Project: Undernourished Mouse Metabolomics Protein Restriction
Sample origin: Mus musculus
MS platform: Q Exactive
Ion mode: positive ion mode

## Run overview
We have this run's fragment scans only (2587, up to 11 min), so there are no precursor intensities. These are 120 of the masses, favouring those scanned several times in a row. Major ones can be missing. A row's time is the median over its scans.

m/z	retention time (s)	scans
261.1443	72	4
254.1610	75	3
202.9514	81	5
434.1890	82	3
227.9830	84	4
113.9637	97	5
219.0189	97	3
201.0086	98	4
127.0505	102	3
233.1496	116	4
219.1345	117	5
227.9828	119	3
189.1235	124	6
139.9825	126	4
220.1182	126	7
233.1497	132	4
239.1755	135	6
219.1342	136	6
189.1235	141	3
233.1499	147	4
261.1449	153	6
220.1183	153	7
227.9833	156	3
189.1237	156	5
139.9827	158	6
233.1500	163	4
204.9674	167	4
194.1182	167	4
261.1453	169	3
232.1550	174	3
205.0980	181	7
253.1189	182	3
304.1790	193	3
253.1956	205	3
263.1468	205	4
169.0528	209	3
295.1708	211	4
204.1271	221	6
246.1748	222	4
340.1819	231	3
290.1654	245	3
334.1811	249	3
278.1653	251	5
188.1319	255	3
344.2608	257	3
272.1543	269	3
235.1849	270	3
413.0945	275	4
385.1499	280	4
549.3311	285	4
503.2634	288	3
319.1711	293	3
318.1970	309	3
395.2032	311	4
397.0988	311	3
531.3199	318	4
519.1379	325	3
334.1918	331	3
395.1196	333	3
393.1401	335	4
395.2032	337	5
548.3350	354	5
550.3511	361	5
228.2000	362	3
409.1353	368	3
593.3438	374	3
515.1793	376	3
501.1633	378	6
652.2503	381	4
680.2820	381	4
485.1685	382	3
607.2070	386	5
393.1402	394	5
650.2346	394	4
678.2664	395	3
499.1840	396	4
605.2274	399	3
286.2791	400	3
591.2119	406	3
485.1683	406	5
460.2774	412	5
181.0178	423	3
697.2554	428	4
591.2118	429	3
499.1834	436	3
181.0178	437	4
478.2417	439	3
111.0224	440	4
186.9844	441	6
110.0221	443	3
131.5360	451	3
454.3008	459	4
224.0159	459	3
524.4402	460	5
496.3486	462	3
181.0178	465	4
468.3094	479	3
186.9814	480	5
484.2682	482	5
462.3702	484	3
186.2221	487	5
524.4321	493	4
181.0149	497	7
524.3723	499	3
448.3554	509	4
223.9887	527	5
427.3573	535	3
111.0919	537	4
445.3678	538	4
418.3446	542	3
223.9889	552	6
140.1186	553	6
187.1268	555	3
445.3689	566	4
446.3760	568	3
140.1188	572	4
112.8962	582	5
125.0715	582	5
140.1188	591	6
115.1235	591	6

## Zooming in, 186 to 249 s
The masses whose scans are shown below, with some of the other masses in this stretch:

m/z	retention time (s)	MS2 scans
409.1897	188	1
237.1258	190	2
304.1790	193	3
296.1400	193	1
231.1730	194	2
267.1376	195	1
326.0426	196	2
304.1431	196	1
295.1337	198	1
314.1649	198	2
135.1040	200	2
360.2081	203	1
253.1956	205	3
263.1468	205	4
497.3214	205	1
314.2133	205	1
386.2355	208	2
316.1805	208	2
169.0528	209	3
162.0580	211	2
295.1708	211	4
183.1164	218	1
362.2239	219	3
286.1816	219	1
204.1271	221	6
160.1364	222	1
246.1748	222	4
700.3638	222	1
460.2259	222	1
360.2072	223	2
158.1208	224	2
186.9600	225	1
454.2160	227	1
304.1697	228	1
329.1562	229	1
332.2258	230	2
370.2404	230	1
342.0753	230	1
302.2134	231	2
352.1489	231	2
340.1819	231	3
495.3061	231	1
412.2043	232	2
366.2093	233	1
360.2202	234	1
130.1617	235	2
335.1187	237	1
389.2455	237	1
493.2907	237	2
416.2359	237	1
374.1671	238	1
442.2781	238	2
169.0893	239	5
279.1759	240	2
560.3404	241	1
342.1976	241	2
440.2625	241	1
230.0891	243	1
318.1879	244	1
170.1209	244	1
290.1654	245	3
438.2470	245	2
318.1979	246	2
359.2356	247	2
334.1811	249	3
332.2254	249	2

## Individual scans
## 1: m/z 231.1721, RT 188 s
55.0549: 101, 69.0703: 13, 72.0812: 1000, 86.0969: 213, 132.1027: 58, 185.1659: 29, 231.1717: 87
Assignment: Likely formula C11H22N2O3 ([M+H]+, ion C11H23N2O3+). Confidence 1.00.
Assigned peaks: 231.1717 = precursor; 132.1027 = C6H14NO2+; 86.0969 = C5H12N+; 72.0812 = C4H10N+; 55.0549 = C4H7+
Ranked candidates for C11H22N2O3 [M+H]+: 8% Valylleucine, CC(C)CC(NC(=O)C(N)C(C)C)C(=O)O; 5% ValylIsoleucine, CCC(C)C(NC(=O)C(N)C(C)C)C(=O)O; 87% other

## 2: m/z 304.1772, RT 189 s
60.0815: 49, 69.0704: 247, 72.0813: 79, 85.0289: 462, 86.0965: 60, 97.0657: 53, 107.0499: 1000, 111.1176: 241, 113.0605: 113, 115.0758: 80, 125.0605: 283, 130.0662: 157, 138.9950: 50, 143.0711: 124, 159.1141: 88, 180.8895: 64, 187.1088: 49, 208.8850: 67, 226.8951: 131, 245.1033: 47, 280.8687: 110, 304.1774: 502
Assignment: CAR 7:1;O2, C14H25NO6, [M+H]+; acylcarnitine by its class-specific fragments.
Assigned peaks: 304.1774 = precursor; 245.1033 = C11H17O6+; 143.0711 = C7H11O3+; 130.0662 = C9H8N+; 125.0605 = C7H9O2+; 115.0758 = C6H11O2+; 113.0605 = C6H9O2+; 111.1176 = C8H15+; 107.0499 = C7H7O+; 97.0657 = C6H9O+; 86.0965 = C5H12N+; 85.0289 = C4H5O2+; 72.0813 = C4H10N+; 69.0704 = C5H9+; 60.0815 = C3H10N+

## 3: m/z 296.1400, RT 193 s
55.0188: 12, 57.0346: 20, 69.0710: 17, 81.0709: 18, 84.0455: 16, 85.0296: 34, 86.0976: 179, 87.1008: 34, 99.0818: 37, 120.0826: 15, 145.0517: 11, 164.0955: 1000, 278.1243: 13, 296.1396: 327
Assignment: Best formula C17H17N3O2 as [M+H]+; not identified further.
Assigned peaks: 296.1396 = precursor; 86.0976 = C5H12N+

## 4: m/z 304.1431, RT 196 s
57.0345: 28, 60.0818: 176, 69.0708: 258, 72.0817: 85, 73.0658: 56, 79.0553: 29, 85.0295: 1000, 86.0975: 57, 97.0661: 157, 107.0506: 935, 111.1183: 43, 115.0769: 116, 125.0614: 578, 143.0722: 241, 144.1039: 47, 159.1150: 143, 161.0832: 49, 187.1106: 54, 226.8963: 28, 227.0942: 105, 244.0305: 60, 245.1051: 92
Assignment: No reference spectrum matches. Formula: undetermined. By mass alone: 97.0661 C6H9O+, 86.0975 C5H12N+, 85.0295 C4H5O2+, 73.0658 C4H9O+, 72.0817 C4H10N+, 69.0708 C5H9+, 60.0818 C3H10N+. Possible markers: 85.0295 (the acylcarnitine marker).

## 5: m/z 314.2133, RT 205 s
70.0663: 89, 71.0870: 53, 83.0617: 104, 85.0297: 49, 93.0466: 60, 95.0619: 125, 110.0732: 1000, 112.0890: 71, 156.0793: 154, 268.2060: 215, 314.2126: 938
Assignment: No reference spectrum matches. Candidate ion formulas, none certain: C20H28NO2+, score 0.81. The first would be C20H27NO2 as [M+H]+. If C20H28NO2+: peaks explained: 268.2060 C19H26N+, 85.0297 C4H5O2+, 71.0870 C5H11+, 70.0663 C4H8N+. Neutral losses: CH2O2 to 268.2060.

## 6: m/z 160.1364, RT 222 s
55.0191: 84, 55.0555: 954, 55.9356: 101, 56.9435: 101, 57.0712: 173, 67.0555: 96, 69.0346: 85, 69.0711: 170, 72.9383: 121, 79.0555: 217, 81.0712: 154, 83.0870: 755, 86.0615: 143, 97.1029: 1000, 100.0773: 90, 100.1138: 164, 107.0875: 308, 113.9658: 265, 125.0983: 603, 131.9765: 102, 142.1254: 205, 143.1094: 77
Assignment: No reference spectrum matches. Formula: undetermined. Neutral losses: H2O to 142.1254, H2O + NH3 to 125.0983. By mass alone: 86.0615 C4H8NO+, 83.0870 C6H11+, 69.0711 C5H9+, 57.0712 C4H9+, 55.0555 C4H7+.

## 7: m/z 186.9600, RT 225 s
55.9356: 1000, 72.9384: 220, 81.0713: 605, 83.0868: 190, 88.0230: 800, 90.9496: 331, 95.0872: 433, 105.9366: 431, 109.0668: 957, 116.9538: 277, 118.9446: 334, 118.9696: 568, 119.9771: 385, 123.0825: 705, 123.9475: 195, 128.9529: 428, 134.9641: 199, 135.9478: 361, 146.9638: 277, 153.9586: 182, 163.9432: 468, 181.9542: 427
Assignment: Reads as inorganic or metal-containing ion. Confidence 0.80.

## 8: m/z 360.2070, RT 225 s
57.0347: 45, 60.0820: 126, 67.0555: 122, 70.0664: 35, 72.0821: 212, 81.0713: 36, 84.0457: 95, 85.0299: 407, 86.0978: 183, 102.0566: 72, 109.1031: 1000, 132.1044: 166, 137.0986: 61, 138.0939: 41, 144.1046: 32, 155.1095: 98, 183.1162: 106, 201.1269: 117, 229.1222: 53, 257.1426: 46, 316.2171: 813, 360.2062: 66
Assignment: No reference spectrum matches. Formula: undetermined. Neutral losses: CO2 to 316.2171. By mass alone: 86.0978 C5H12N+, 84.0457 C4H6NO+, 72.0821 C4H10N+, 67.0555 C5H7+, 60.0820 C3H10N+. Possible markers: 86.0978 (leucine or isoleucine immonium).

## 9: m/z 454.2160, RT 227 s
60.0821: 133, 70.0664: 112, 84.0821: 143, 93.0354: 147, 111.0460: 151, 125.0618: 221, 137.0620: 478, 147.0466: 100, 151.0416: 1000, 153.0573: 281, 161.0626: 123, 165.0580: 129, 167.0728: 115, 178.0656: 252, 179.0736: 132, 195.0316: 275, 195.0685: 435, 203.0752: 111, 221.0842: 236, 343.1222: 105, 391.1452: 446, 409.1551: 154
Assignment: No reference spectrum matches. Formula: undetermined. Neutral losses: C2H7N to 409.1551. By mass alone: 84.0821 C5H10N+, 70.0664 C4H8N+, 60.0821 C3H10N+.

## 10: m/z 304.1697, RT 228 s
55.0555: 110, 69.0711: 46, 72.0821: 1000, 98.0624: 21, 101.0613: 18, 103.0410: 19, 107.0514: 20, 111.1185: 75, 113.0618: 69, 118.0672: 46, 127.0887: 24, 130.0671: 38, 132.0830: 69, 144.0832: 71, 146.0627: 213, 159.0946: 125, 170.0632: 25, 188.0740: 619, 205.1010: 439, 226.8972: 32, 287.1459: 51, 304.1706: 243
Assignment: C13H26N3O3S+ fits the precursor's mass; [M+H]+ of C13H25N3O3S. Structure not assigned.
Assigned peaks: 304.1706 = precursor; 205.1010 = C8H17N2O2S+; 188.0740 = C8H14NO2S+; 159.0946 = C7H15N2S+; 146.0627 = C6H12NOS+; 144.0832 = C7H14NS+; 132.0830 = C6H14NS+; 118.0672 = C5H12NS+; 72.0821 = C4H10N+; 69.0711 = C5H9+; 55.0555 = C4H7+

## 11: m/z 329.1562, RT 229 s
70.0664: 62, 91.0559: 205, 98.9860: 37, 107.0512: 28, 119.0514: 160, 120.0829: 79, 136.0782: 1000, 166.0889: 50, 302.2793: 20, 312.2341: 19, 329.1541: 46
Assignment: Best ion formula, uncertain: C15H25N2O4S+. Confidence 0.67.
Assigned peaks: 329.1541 = precursor; 166.0889 = C6H16NO2S+; 136.0782 = C5H14NOS+; 120.0829 = C5H14NS+; 119.0514 = C5H11OS+; 70.0664 = C4H8N+

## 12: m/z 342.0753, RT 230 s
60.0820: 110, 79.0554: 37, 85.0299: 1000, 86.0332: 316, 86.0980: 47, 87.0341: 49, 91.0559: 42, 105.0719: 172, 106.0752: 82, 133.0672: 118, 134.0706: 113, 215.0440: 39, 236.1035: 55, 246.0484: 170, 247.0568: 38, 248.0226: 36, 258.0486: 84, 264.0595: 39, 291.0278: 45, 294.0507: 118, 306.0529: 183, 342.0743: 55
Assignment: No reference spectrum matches. Formula: undetermined. Neutral losses: 2 H2O to 306.0529. By mass alone: 60.0820 C3H10N+.

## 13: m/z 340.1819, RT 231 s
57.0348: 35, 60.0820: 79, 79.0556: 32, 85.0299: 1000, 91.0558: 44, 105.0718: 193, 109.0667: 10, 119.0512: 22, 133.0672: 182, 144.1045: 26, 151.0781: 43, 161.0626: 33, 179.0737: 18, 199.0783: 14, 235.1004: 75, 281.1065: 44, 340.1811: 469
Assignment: Best ion formula, uncertain: C14H27N3NaO5+. Another ion of the same compound would help confirm this.

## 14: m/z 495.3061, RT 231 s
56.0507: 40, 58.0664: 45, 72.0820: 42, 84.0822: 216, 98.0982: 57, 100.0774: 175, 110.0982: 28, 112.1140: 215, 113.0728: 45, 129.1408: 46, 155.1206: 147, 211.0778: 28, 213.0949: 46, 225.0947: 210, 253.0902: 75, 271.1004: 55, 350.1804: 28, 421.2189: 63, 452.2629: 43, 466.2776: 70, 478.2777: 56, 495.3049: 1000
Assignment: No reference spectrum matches. Formula: undetermined. Neutral losses: NH3 to 478.2777. By mass alone: 84.0822 C5H10N+, 72.0820 C4H10N+, 58.0664 C3H8N+, 56.0507 C3H6N+. Possible markers: 84.0822 (lysine or pipecolate immonium).

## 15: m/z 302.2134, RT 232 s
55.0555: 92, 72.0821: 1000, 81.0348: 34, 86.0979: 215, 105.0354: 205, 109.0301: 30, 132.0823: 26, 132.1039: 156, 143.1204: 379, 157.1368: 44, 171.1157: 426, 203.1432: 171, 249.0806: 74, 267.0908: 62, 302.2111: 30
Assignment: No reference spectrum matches. Formula: undetermined. By mass alone: 72.0821 C4H10N+, 55.0555 C4H7+.

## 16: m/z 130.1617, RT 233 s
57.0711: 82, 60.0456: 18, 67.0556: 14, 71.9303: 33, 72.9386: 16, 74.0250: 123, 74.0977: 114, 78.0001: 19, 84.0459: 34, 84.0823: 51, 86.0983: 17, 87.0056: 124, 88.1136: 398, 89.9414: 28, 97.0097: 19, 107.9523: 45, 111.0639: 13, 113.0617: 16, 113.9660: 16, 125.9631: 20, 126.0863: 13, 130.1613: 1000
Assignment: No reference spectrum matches. Formula: undetermined. Neutral losses: C3H6 to 88.1136. By mass alone: 74.0977 C4H12N+, 57.0711 C4H9+.

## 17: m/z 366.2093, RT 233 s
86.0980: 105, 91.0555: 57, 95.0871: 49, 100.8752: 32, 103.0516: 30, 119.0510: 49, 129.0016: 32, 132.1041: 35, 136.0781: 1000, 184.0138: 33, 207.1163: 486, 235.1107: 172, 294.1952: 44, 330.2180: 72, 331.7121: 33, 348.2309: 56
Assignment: Best ion formula, uncertain: C14H33NNaO8+. Another ion of the same compound would help confirm this. Some main peaks are unassigned, so the spectrum may be mixed.

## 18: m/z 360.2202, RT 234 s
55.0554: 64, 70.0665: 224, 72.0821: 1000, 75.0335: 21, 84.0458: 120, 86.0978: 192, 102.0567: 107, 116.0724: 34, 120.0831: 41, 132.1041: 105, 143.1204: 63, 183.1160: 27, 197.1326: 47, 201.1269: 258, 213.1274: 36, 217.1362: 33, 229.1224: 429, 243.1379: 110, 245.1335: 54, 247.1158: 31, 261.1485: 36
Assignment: Best ion formula, uncertain: C21H30NO4+. This spectrum alone may not be enough to confirm it. Confidence 0.73.
Assigned peaks: 245.1335 = C19H17+; 243.1379 = C16H19O2+; 229.1224 = C15H17O2+; 201.1269 = C14H17O+; 197.1326 = C15H17+; 86.0978 = C5H12N+; 84.0458 = C4H6NO+; 72.0821 = C4H10N+; 70.0665 = C4H8N+; 55.0554 = C4H7+

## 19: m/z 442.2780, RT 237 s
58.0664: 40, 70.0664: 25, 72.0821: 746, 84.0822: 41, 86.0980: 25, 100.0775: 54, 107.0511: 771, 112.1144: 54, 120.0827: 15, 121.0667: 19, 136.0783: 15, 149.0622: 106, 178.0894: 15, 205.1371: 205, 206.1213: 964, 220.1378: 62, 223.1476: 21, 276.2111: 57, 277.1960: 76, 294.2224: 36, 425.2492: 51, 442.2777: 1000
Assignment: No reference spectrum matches. Candidate ion formulas, none certain: C22H40N3O4S+, score 0.08. By mass alone: 72.0821 C4H10N+.

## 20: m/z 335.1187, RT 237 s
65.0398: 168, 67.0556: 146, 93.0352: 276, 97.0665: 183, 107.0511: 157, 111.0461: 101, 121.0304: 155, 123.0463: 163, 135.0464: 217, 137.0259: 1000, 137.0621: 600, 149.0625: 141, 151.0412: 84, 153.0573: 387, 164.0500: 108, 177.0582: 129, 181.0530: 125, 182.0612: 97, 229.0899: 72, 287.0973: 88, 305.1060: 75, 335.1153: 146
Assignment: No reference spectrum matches. Candidate ion formulas, none certain: C15H19N4O3S+, score 0.23. By mass alone: 67.0556 C5H7+, 65.0398 C5H5+.

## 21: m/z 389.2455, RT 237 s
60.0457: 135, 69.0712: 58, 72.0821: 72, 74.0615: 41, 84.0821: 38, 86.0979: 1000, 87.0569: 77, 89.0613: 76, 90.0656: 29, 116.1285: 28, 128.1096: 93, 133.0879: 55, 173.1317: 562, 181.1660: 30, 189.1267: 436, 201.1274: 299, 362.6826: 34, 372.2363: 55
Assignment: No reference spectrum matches. Formula: undetermined. By mass alone: 72.0821 C4H10N+, 69.0712 C5H9+, 60.0457 C2H6NO+.

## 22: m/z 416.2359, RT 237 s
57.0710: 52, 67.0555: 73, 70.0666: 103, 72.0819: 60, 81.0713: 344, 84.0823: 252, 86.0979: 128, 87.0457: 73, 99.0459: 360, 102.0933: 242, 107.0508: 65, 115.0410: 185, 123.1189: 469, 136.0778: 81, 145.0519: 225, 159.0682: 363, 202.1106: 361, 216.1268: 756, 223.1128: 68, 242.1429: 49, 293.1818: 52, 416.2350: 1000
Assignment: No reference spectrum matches. Formula: undetermined. By mass alone: 81.0713 C6H9+, 72.0819 C4H10N+, 67.0555 C5H7+, 57.0710 C4H9+.

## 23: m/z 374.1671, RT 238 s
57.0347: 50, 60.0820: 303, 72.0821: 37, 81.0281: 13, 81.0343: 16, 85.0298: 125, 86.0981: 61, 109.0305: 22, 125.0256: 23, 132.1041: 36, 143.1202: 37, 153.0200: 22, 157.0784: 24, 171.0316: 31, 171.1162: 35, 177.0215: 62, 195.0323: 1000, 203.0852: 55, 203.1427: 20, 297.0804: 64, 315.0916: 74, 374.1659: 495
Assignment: Likely formula C17H25N3O5 ([M+Na]+, ion C17H25N3NaO5+). Another ion of the same compound would help confirm this. Confidence 0.71.
Assigned peaks: 374.1659 = precursor; 203.0852 = C16H11+; 85.0298 = C4H5O2+; 60.0820 = C3H10N+; 57.0347 = C3H5O+

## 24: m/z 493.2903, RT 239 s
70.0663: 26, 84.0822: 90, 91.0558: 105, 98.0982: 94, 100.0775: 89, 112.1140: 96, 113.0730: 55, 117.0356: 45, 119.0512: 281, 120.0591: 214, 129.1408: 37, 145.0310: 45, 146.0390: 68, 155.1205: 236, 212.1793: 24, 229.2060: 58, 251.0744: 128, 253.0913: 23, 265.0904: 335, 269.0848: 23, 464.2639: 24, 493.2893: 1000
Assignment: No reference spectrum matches. Formula: undetermined. By mass alone: 84.0822 C5H10N+, 70.0663 C4H8N+. Possible markers: 84.0822 (lysine or pipecolate immonium).

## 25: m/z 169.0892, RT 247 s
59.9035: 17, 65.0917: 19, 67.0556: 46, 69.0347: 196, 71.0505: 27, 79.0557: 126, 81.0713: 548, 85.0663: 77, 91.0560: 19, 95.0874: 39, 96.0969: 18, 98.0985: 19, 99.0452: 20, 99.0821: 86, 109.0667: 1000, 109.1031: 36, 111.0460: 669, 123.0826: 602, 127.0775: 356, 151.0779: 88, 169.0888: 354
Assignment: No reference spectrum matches. Formula: undetermined. Neutral losses: C2H2O to 127.0775, CH2O2 to 123.0826, C2H4O2 to 109.0667. By mass alone: 81.0713 C6H9+.

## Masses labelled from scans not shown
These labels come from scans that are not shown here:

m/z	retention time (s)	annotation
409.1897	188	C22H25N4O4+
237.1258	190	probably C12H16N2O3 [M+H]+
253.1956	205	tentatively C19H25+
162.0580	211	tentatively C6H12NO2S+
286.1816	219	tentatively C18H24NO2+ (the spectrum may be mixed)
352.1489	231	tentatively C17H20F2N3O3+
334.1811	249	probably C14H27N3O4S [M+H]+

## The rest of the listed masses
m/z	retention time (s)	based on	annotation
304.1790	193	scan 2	CAR 7:1;O2, C14H25NO6 [M+H]+
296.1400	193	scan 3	probably C17H17N3O2 [M+H]+
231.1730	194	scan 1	probably C11H22N2O3 [M+H]+
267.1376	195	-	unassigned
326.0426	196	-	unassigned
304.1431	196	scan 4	unassigned
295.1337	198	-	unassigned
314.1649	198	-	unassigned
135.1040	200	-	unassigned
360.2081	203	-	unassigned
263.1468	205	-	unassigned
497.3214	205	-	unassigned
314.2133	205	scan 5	unassigned
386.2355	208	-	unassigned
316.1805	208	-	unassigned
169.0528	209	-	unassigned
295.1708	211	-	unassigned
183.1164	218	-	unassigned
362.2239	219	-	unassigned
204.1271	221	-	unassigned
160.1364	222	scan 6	unassigned
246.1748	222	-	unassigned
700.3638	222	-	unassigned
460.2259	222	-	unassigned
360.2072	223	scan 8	unassigned
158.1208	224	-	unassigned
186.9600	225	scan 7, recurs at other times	probably an inorganic or metal-containing ion (perhaps background, or a peak's tail)
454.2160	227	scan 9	unassigned
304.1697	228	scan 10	probably C13H25N3O3S [M+H]+
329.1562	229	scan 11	tentatively C15H25N2O4S+
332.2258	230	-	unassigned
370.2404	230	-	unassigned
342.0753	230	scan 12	unassigned
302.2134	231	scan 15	unassigned
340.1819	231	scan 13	tentatively C14H27N3NaO5+
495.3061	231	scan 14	unassigned
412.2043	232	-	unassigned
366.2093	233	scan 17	tentatively C14H33NNaO8+ (the spectrum may be mixed)
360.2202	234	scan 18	tentatively C21H30NO4+
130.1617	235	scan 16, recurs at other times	unassigned (perhaps background, or a peak's tail)
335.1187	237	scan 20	unassigned
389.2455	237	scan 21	unassigned
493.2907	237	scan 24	unassigned
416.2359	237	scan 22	unassigned
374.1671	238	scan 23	probably C17H25N3O5 [M+Na]+
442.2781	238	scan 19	unassigned
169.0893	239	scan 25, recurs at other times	unassigned (perhaps background, or a peak's tail)
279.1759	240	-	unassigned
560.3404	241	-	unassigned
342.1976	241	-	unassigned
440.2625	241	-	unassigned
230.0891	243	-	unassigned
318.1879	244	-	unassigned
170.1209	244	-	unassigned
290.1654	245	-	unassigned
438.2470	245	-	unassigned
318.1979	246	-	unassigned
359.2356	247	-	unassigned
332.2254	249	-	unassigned